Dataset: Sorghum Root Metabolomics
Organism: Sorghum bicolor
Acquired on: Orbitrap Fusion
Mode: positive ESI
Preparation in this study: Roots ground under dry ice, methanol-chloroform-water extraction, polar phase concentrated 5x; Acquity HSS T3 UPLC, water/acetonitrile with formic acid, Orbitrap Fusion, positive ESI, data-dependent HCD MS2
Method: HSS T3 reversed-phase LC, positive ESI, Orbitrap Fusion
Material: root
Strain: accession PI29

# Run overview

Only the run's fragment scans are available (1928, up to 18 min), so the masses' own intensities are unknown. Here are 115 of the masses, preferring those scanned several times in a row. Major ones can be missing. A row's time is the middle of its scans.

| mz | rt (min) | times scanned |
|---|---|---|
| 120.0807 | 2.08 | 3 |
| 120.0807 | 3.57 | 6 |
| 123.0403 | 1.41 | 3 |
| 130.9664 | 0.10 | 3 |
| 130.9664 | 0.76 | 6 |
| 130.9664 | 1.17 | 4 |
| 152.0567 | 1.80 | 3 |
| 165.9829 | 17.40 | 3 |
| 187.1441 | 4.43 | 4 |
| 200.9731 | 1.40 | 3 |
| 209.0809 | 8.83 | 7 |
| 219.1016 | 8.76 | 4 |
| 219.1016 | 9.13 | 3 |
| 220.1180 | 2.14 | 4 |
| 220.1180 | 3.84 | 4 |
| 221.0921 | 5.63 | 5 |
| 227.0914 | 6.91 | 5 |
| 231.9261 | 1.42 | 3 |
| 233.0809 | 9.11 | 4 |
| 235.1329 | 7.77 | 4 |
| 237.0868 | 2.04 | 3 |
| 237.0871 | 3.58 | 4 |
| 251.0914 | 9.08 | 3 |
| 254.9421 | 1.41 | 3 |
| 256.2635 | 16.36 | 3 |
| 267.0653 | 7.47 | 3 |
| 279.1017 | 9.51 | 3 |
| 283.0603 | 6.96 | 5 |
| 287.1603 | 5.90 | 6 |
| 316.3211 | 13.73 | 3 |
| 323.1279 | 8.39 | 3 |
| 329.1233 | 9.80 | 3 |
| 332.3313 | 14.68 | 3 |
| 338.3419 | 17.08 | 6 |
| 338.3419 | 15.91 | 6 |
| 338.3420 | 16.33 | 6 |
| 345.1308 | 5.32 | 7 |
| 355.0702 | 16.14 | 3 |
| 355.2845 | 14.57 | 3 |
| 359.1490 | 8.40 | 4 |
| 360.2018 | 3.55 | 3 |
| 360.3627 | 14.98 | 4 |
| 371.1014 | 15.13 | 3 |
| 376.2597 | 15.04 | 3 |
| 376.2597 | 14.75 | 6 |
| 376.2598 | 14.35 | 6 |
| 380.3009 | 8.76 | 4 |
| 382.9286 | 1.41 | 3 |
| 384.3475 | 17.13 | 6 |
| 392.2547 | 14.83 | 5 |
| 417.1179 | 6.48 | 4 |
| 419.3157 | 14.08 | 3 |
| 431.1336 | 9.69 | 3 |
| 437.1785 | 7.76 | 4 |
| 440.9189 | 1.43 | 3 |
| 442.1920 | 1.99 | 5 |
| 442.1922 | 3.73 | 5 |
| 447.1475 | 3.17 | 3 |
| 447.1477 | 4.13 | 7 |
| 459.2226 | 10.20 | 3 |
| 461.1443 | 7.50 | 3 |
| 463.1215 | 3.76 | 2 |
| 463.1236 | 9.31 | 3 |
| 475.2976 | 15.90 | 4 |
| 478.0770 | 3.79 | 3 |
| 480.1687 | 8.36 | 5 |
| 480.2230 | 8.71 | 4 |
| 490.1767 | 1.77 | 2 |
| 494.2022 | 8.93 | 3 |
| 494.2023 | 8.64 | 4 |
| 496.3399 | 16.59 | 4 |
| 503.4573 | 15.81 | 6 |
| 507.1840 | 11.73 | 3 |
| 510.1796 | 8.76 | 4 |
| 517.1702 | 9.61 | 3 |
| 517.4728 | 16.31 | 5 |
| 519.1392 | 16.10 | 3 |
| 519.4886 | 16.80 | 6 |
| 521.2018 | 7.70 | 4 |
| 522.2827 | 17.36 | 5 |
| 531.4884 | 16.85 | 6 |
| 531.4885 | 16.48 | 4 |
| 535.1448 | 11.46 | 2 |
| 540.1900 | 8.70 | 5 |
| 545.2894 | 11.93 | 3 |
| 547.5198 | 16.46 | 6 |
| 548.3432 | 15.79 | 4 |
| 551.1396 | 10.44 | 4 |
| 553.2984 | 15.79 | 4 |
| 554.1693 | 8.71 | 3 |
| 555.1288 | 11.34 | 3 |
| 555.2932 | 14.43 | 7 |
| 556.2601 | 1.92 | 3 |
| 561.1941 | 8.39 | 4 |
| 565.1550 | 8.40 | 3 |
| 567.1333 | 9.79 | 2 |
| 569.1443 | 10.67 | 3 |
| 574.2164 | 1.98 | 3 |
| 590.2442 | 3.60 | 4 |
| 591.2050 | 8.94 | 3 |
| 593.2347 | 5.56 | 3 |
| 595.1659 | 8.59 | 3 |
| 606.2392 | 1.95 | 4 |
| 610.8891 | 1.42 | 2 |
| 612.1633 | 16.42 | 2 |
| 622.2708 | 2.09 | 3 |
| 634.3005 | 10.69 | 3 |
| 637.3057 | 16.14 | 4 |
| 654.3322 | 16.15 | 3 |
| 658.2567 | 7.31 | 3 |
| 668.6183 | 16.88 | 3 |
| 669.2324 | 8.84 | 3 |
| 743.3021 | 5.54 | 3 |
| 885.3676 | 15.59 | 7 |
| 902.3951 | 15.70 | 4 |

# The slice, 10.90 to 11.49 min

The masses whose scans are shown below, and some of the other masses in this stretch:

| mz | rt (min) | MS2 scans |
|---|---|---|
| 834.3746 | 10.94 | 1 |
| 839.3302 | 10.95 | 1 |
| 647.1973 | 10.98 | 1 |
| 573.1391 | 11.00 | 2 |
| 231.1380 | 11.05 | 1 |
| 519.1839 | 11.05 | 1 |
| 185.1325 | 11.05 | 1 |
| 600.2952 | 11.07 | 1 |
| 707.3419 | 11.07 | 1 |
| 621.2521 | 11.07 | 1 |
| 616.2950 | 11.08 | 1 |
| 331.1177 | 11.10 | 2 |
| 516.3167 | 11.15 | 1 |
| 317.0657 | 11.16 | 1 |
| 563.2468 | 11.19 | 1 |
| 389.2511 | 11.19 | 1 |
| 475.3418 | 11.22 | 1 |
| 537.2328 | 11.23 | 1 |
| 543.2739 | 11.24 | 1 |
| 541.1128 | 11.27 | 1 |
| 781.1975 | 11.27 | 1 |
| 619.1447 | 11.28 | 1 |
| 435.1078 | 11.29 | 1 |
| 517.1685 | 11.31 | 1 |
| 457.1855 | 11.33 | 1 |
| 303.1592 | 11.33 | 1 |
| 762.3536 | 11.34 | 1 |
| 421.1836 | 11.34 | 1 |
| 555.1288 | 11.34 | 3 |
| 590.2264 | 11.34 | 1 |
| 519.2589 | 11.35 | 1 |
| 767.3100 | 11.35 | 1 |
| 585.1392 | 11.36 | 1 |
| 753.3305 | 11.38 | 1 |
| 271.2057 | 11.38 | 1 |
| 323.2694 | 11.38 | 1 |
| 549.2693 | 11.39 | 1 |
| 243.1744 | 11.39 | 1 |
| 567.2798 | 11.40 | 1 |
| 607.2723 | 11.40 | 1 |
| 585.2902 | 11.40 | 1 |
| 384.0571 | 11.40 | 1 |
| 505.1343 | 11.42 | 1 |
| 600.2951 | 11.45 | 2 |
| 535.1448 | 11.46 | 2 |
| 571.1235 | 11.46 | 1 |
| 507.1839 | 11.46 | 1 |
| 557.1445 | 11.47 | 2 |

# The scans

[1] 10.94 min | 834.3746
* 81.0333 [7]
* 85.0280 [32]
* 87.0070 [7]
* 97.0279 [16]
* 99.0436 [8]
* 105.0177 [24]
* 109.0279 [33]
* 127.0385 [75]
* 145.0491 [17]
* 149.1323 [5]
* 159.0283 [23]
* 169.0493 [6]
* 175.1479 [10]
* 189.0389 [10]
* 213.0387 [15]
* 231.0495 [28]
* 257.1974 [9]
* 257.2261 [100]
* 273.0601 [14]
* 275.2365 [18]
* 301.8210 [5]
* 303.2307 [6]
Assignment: C38H60NO19+; most likely C38H56O19 as [M+NH4]+. No structure assigned. (p = 0.86). Likely class: Prenol lipids.
Fragment ions: 303.2307: C20H31O2+; 275.2365: C19H31O+; 273.0601: C11H13O8+; 257.2261: C19H29+; 231.0495: C9H11O7+; 213.0387: C9H9O6+; 189.0389: C7H9O6+; 175.1479: C13H19+; 169.0493: C8H9O4+; 159.0283: C6H7O5+; 149.1323: C11H17+; 145.0491: C6H9O4+; 127.0385: C6H7O3+; 109.0279: C6H5O2+; 105.0177: C3H5O4+; 99.0436: C5H7O2+; 97.0279: C5H5O2+; 87.0070: C3H3O3+; 85.0280: C4H5O2+; 81.0333: C5H5O+

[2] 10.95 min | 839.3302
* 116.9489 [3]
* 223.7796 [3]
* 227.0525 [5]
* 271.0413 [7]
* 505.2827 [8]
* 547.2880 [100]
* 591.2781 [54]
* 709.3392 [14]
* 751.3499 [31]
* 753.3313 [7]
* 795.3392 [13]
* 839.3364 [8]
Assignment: Appears at about the same time as scan 1, and together they fit one molecule, C38H56O19, as [M+NH4]+ there and [M+Na]+ here. That would make the ion C38H56NaO19+.
Fragment ions: 839.3364: precursor; 795.3392: C37H56NaO17+ (CO2 lost); 753.3313: C37H53O16+ (CH3NaO3 lost); 591.2781: C31H43O11+; 547.2880: C30H43O9+; 505.2827: C21H45O13+; 271.0413: C9H12NaO8+; 227.0525: C8H12NaO6+

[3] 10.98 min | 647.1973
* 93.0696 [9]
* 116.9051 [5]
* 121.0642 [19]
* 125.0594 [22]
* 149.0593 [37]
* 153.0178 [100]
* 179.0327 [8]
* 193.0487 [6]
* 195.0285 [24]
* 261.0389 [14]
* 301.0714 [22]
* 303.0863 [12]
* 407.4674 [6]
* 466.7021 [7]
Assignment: Best ion formula, uncertain: C31H35O15+. (p = 0.51).
Fragment ions: 261.0389: C13H9O6+; 195.0285: C9H7O5+; 193.0487: C10H9O4+; 179.0327: C9H7O4+; 153.0178: C7H5O4+; 149.0593: C9H9O2+; 125.0594: C7H9O2+; 121.0642: C8H9O+; 93.0696: C7H9+

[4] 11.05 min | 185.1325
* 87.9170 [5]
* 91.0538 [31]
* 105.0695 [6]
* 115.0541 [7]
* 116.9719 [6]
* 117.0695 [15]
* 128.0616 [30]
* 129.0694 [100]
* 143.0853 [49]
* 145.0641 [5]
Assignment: Composition C14H17+; not identified further. (p = 1.00).
Fragment ions: 143.0853: C11H11+ (C3H6 lost); 129.0694: C10H9+ (C4H8 lost); 128.0616: C10H8+•; 117.0695: C9H9+ (C5H8 lost); 115.0541: C9H7+ (C5H10 lost); 105.0695: C8H9+ (C6H8 lost); 91.0538: C7H7+ (C7H10 lost)

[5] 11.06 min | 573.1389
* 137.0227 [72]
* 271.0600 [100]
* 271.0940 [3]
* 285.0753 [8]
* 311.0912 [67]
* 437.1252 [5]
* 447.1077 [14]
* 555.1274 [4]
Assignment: Best ion formula, uncertain: C31H25O11+. (p = 0.77).
Fragment ions: 555.1274: C31H23O10+ (H2O lost); 311.0912: C18H15O5+; 285.0753: C16H13O5+; 271.0600: C15H11O5+; 137.0227: C7H5O3+

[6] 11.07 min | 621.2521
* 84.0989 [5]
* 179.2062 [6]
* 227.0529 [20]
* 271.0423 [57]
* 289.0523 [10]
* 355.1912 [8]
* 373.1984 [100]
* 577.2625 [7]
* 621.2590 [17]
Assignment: C29H42NaO13+; most likely C29H42O13 as [M+Na]+. No structure assigned. (p = 0.98). Likely class: Prenol lipids.
Fragment ions: 373.1984: C20H30NaO5+; 289.0523: C9H14NaO9+; 271.0423: C9H12NaO8+

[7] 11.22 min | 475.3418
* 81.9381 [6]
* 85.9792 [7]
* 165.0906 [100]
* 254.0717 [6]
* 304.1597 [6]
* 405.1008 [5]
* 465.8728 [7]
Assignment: Best ion formula, uncertain: C29H47O5+. (p = 0.51).
Fragment ions: 165.0906: C10H13O2+

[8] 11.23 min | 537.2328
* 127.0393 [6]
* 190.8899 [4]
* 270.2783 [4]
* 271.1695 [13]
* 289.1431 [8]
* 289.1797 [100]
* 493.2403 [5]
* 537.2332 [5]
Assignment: Best ion formula, uncertain: C27H37O11+. (p = 0.81).
Fragment ions: 537.2332: precursor; 493.2403: C26H37O9+ (CO2 lost); 289.1797: C18H25O3+; 289.1431: C17H21O4+; 127.0393: C6H7O3+

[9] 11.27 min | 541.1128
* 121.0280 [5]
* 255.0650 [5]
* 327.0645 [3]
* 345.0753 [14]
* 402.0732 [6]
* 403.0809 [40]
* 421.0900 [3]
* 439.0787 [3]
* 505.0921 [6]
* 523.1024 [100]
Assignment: C30H21O10+; most likely C30H20O10 as [M+H]+. No structure assigned.

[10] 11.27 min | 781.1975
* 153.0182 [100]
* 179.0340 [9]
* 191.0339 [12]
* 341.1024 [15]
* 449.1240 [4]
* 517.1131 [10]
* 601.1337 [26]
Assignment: Best ion formula, uncertain: C38H37O18+. (p = 0.69).
Fragment ions: 601.1337: C32H25O12+; 191.0339: C10H7O4+; 179.0340: C9H7O4+; 153.0182: C7H5O4+

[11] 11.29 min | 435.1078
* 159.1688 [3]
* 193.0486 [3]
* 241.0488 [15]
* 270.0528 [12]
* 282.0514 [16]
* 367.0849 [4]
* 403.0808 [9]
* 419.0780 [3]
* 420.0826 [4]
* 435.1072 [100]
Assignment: Losses from the precursor: CH4O to 403.0808.

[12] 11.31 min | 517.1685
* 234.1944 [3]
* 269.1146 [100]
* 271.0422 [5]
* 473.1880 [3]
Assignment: Best ion formula, uncertain: C24H30NaO11+. (p = 0.74).
Fragment ions: 271.0422: C9H12NaO8+; 269.1146: C15H18NaO3+

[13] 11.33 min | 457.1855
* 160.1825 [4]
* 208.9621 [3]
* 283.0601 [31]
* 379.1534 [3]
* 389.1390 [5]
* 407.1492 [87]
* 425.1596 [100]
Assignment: Composition C25H29O8+; not identified further.

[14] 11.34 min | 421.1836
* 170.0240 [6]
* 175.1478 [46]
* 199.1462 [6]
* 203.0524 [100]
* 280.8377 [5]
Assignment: Best ion formula, uncertain: C20H30NaO8+. (p = 0.74).
Fragment ions: 203.0524: C6H12NaO6+; 175.1478: C13H19+

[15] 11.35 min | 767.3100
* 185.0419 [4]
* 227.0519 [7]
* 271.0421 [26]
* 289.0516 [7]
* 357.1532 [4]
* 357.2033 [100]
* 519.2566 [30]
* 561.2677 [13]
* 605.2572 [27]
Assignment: C35H52NaO17+; most likely C35H52O17 as [M+Na]+. No structure assigned. (p = 0.92).
Fragment ions: 605.2572: C31H41O12+; 561.2677: C30H41O10+; 519.2566: C28H39O9+; 357.2033: C20H30NaO4+; 357.1532: C17H25O8+; 289.0516: C9H14NaO9+; 271.0421: C9H12NaO8+; 227.0519: C8H12NaO6+; 185.0419: C6H10NaO5+

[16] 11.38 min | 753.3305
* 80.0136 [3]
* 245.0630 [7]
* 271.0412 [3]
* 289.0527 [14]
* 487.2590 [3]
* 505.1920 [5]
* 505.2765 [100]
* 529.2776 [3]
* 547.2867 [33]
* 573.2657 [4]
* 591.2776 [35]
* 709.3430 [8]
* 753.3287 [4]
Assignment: C35H54NaO16+; most likely C35H54O16 as [M+Na]+. No structure assigned. (p = 0.93).
Fragment ions: 753.3287: precursor; 591.2776: C31H43O11+; 573.2657: C29H42NaO10+; 289.0527: C9H14NaO9+; 245.0630: C8H14NaO7+

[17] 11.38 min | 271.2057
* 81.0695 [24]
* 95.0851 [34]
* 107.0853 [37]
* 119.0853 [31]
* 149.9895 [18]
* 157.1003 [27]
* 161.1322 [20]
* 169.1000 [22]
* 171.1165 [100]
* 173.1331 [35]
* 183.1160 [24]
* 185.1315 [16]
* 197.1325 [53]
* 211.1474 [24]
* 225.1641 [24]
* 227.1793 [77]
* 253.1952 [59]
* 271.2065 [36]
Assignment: Composition C19H27O+; not identified further. (p = 1.00).
Fragment ions: 271.2065: precursor; 253.1952: C19H25+ (H2O lost); 227.1793: C17H23+ (C2H4O lost); 211.1474: C16H19+ (C3H8O lost); 197.1325: C15H17+ (C4H10O lost); 185.1315: C14H17+ (C5H10O lost); 183.1160: C14H15+ (C5H12O lost); 171.1165: C13H15+; 169.1000: C13H13+; 161.1322: C12H17+; 157.1003: C12H13+; 119.0853: C9H11+; 107.0853: C8H11+; 95.0851: C7H11+; 81.0695: C6H9+

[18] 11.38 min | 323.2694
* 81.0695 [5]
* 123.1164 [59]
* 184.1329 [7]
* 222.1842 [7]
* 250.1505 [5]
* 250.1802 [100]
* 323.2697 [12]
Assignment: C19H35N2O2+; most likely C19H34N2O2 as [M+H]+. No structure assigned. (p = 0.94).
Candidates for C19H34N2O2 [M+H]+, with the chance of each: CCC(C)Cc1c(C)c(O)n(C2CC(C)(C)NC(C)(C)C2)c1O, p=0.26; CCCCCCC1CC(=O)N(C2CC(C)(C)NC(C)(C)C2)C1=O (in silico), p=0.13; CCC(C)C1C(=O)N(C2CC(C)(C)NC(C)(C)C2)C(=O)C1(C)C, p=0.04; not listed, p=0.57
Fragment ions: 323.2697: precursor; 250.1802: C15H24NO2+ (C4H11N lost); 222.1842: C14H24NO+; 184.1329: C10H18NO2+; 123.1164: C9H15+; 81.0695: C6H9+

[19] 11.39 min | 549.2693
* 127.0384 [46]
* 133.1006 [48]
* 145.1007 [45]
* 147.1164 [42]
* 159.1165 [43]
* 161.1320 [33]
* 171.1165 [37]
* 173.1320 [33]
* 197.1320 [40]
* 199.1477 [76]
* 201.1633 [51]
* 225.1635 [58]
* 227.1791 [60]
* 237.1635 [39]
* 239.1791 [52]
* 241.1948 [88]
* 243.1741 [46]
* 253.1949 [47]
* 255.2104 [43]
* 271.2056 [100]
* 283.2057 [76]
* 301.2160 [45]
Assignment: Composition C29H41O10+; not identified further. (p = 0.97).
Fragment ions: 301.2160: C20H29O2+; 271.2056: C19H27O+; 255.2104: C19H27+; 253.1949: C19H25+; 243.1741: C17H23O+; 241.1948: C18H25+; 239.1791: C18H23+; 237.1635: C18H21+; 227.1791: C17H23+; 225.1635: C17H21+; 201.1633: C15H21+; 199.1477: C15H19+; 197.1320: C15H17+; 173.1320: C13H17+; 171.1165: C13H15+; 161.1320: C12H17+; 159.1165: C12H15+; 147.1164: C11H15+; 145.1007: C11H13+; 133.1006: C10H13+; 127.0384: C6H7O3+

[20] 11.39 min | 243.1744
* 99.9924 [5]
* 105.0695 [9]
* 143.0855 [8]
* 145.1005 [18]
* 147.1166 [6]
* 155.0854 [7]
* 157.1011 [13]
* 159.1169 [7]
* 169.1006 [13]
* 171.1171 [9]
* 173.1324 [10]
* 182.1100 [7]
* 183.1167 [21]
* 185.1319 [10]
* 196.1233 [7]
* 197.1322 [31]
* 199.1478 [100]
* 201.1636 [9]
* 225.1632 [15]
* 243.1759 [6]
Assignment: Composition C17H23O+; not identified further. (p = 1.00).
Fragment ions: 243.1759: precursor; 225.1632: C17H21+ (H2O lost); 201.1636: C15H21+ (C2H2O lost); 199.1478: C15H19+ (C2H4O lost); 197.1322: C15H17+ (C2H6O lost); 185.1319: C14H17+ (C3H6O lost); 183.1167: C14H15+ (C3H8O lost); 173.1324: C13H17+ (C4H6O lost); 171.1171: C13H15+ (C4H8O lost); 169.1006: C13H13+ (C4H10O lost); 159.1169: C12H15+ (C5H8O lost); 157.1011: C12H13+ (C5H10O lost); 155.0854: C12H11+ (C5H12O lost); 147.1166: C11H15+ (C6H8O lost); 145.1005: C11H13+ (C6H10O lost); 143.0855: C11H11+; 105.0695: C8H9+

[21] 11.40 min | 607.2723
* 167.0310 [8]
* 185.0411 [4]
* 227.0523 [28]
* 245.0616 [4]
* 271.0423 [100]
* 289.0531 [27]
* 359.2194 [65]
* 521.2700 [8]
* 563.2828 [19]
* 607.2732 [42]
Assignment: C29H44NaO12+; most likely C29H44O12 as [M+Na]+. No structure assigned. (p = 0.99).
Fragment ions: 607.2732: precursor; 521.2700: C26H42NaO9+ (C3H2O3 lost); 359.2194: C22H31O4+; 271.0423: C9H12NaO8+; 245.0616: C8H14NaO7+; 227.0523: C8H12NaO6+; 167.0310: C6H8NaO4+

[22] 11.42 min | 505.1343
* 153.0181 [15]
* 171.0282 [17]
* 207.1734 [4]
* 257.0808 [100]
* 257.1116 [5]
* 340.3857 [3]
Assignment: C24H25O12+; most likely C24H24O12 as [M+H]+. No structure assigned. (p = 0.97).
Candidates for C24H24O12 [M+H]+, with the chance of each: O=C(O)CC(=O)OCC1OC(Oc2cc(O)c3c(c2)OC(c2ccccc2)CC3=O)C(O)C(O)C1O (in silico), p=0.21; not listed, p=0.79
Fragment ions: 257.0808: C15H13O4+; 171.0282: C7H7O5+; 153.0181: C7H5O4+

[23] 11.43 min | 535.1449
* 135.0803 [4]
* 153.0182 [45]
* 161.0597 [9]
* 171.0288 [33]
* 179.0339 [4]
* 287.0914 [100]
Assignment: Composition C25H27O13+; not identified further. (p = 1.00).
Fragment ions: 287.0914: C16H15O5+; 179.0339: C9H7O4+; 171.0288: C7H7O5+; 161.0597: C10H9O2+; 153.0182: C7H5O4+; 135.0803: C9H11O+

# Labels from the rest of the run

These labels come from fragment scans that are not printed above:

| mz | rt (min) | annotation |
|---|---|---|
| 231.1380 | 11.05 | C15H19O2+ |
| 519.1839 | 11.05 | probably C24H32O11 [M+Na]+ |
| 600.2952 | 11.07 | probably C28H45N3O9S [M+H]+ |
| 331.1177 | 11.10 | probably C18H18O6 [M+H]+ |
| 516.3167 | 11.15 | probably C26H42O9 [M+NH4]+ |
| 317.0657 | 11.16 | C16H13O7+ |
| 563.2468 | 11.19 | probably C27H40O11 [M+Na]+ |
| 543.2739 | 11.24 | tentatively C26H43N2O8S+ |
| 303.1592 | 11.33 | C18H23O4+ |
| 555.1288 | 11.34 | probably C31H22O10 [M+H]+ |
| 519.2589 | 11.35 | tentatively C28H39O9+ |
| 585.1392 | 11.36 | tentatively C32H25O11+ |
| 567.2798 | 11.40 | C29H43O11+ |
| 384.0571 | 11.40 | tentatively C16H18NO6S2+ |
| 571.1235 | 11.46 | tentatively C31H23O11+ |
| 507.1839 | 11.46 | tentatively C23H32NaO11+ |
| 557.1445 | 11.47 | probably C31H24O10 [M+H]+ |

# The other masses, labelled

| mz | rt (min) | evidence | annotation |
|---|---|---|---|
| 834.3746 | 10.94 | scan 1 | probably C38H56O19 [M+NH4]+ |
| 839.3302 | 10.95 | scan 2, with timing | probably [M+Na]+ of the molecule that gives 834.3746 (C38H56O19) |
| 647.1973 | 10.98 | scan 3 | tentatively C31H35O15+ |
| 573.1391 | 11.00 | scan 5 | tentatively C31H25O11+ |
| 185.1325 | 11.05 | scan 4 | C14H17+ |
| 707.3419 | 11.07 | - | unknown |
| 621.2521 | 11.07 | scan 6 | probably C29H42O13 [M+Na]+ |
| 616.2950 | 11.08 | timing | probably [M+NH4]+ of the molecule that gives 621.2521 (C29H42O13) |
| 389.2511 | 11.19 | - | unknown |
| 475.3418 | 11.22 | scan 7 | tentatively C29H47O5+ |
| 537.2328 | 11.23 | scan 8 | tentatively C27H37O11+ |
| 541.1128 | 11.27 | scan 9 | probably C30H20O10 [M+H]+ |
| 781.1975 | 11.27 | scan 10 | tentatively C38H37O18+ |
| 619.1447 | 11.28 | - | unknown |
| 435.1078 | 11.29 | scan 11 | unknown |
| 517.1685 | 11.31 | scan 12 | tentatively C24H30NaO11+ |
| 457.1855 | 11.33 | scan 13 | probably C25H29O8+ |
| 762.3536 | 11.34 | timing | probably [M+NH4]+ of the molecule that gives 767.3100 (C35H52O17) |
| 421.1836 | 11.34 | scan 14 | tentatively C20H30NaO8+ |
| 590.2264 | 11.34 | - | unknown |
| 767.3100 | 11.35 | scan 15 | probably C35H52O17 [M+Na]+ |
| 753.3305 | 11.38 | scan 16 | probably C35H54O16 [M+Na]+ |
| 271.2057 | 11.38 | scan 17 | C19H27O+ |
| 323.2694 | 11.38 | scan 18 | probably C19H34N2O2 [M+H]+ |
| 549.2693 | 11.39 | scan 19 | C29H41O10+ |
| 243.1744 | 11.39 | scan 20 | C17H23O+ |
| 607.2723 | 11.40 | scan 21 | probably C29H44O12 [M+Na]+ |
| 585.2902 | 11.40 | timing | probably [M+H]+ of the molecule that gives 607.2723 (C29H44O12) |
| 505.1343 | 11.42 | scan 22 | probably C24H24O12 [M+H]+ |
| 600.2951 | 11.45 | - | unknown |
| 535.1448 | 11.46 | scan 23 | C25H27O13+ |

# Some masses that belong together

- At 10.94 min, 2 masses probably come from one molecule, C38H56O19: 834.3746 [M+NH4]+ and 839.3302 [M+Na]+.
- At 11.07 min, 2 masses probably come from one molecule, C29H42O13: 621.2521 [M+Na]+ and 616.2950 [M+NH4]+.
- At 11.35 min, 2 masses probably come from one molecule, C35H52O17: 767.3100 [M+Na]+ and 762.3536 [M+NH4]+.
- At 11.40 min, 2 masses probably come from one molecule, C29H44O12: 607.2723 [M+Na]+ and 585.2902 [M+H]+.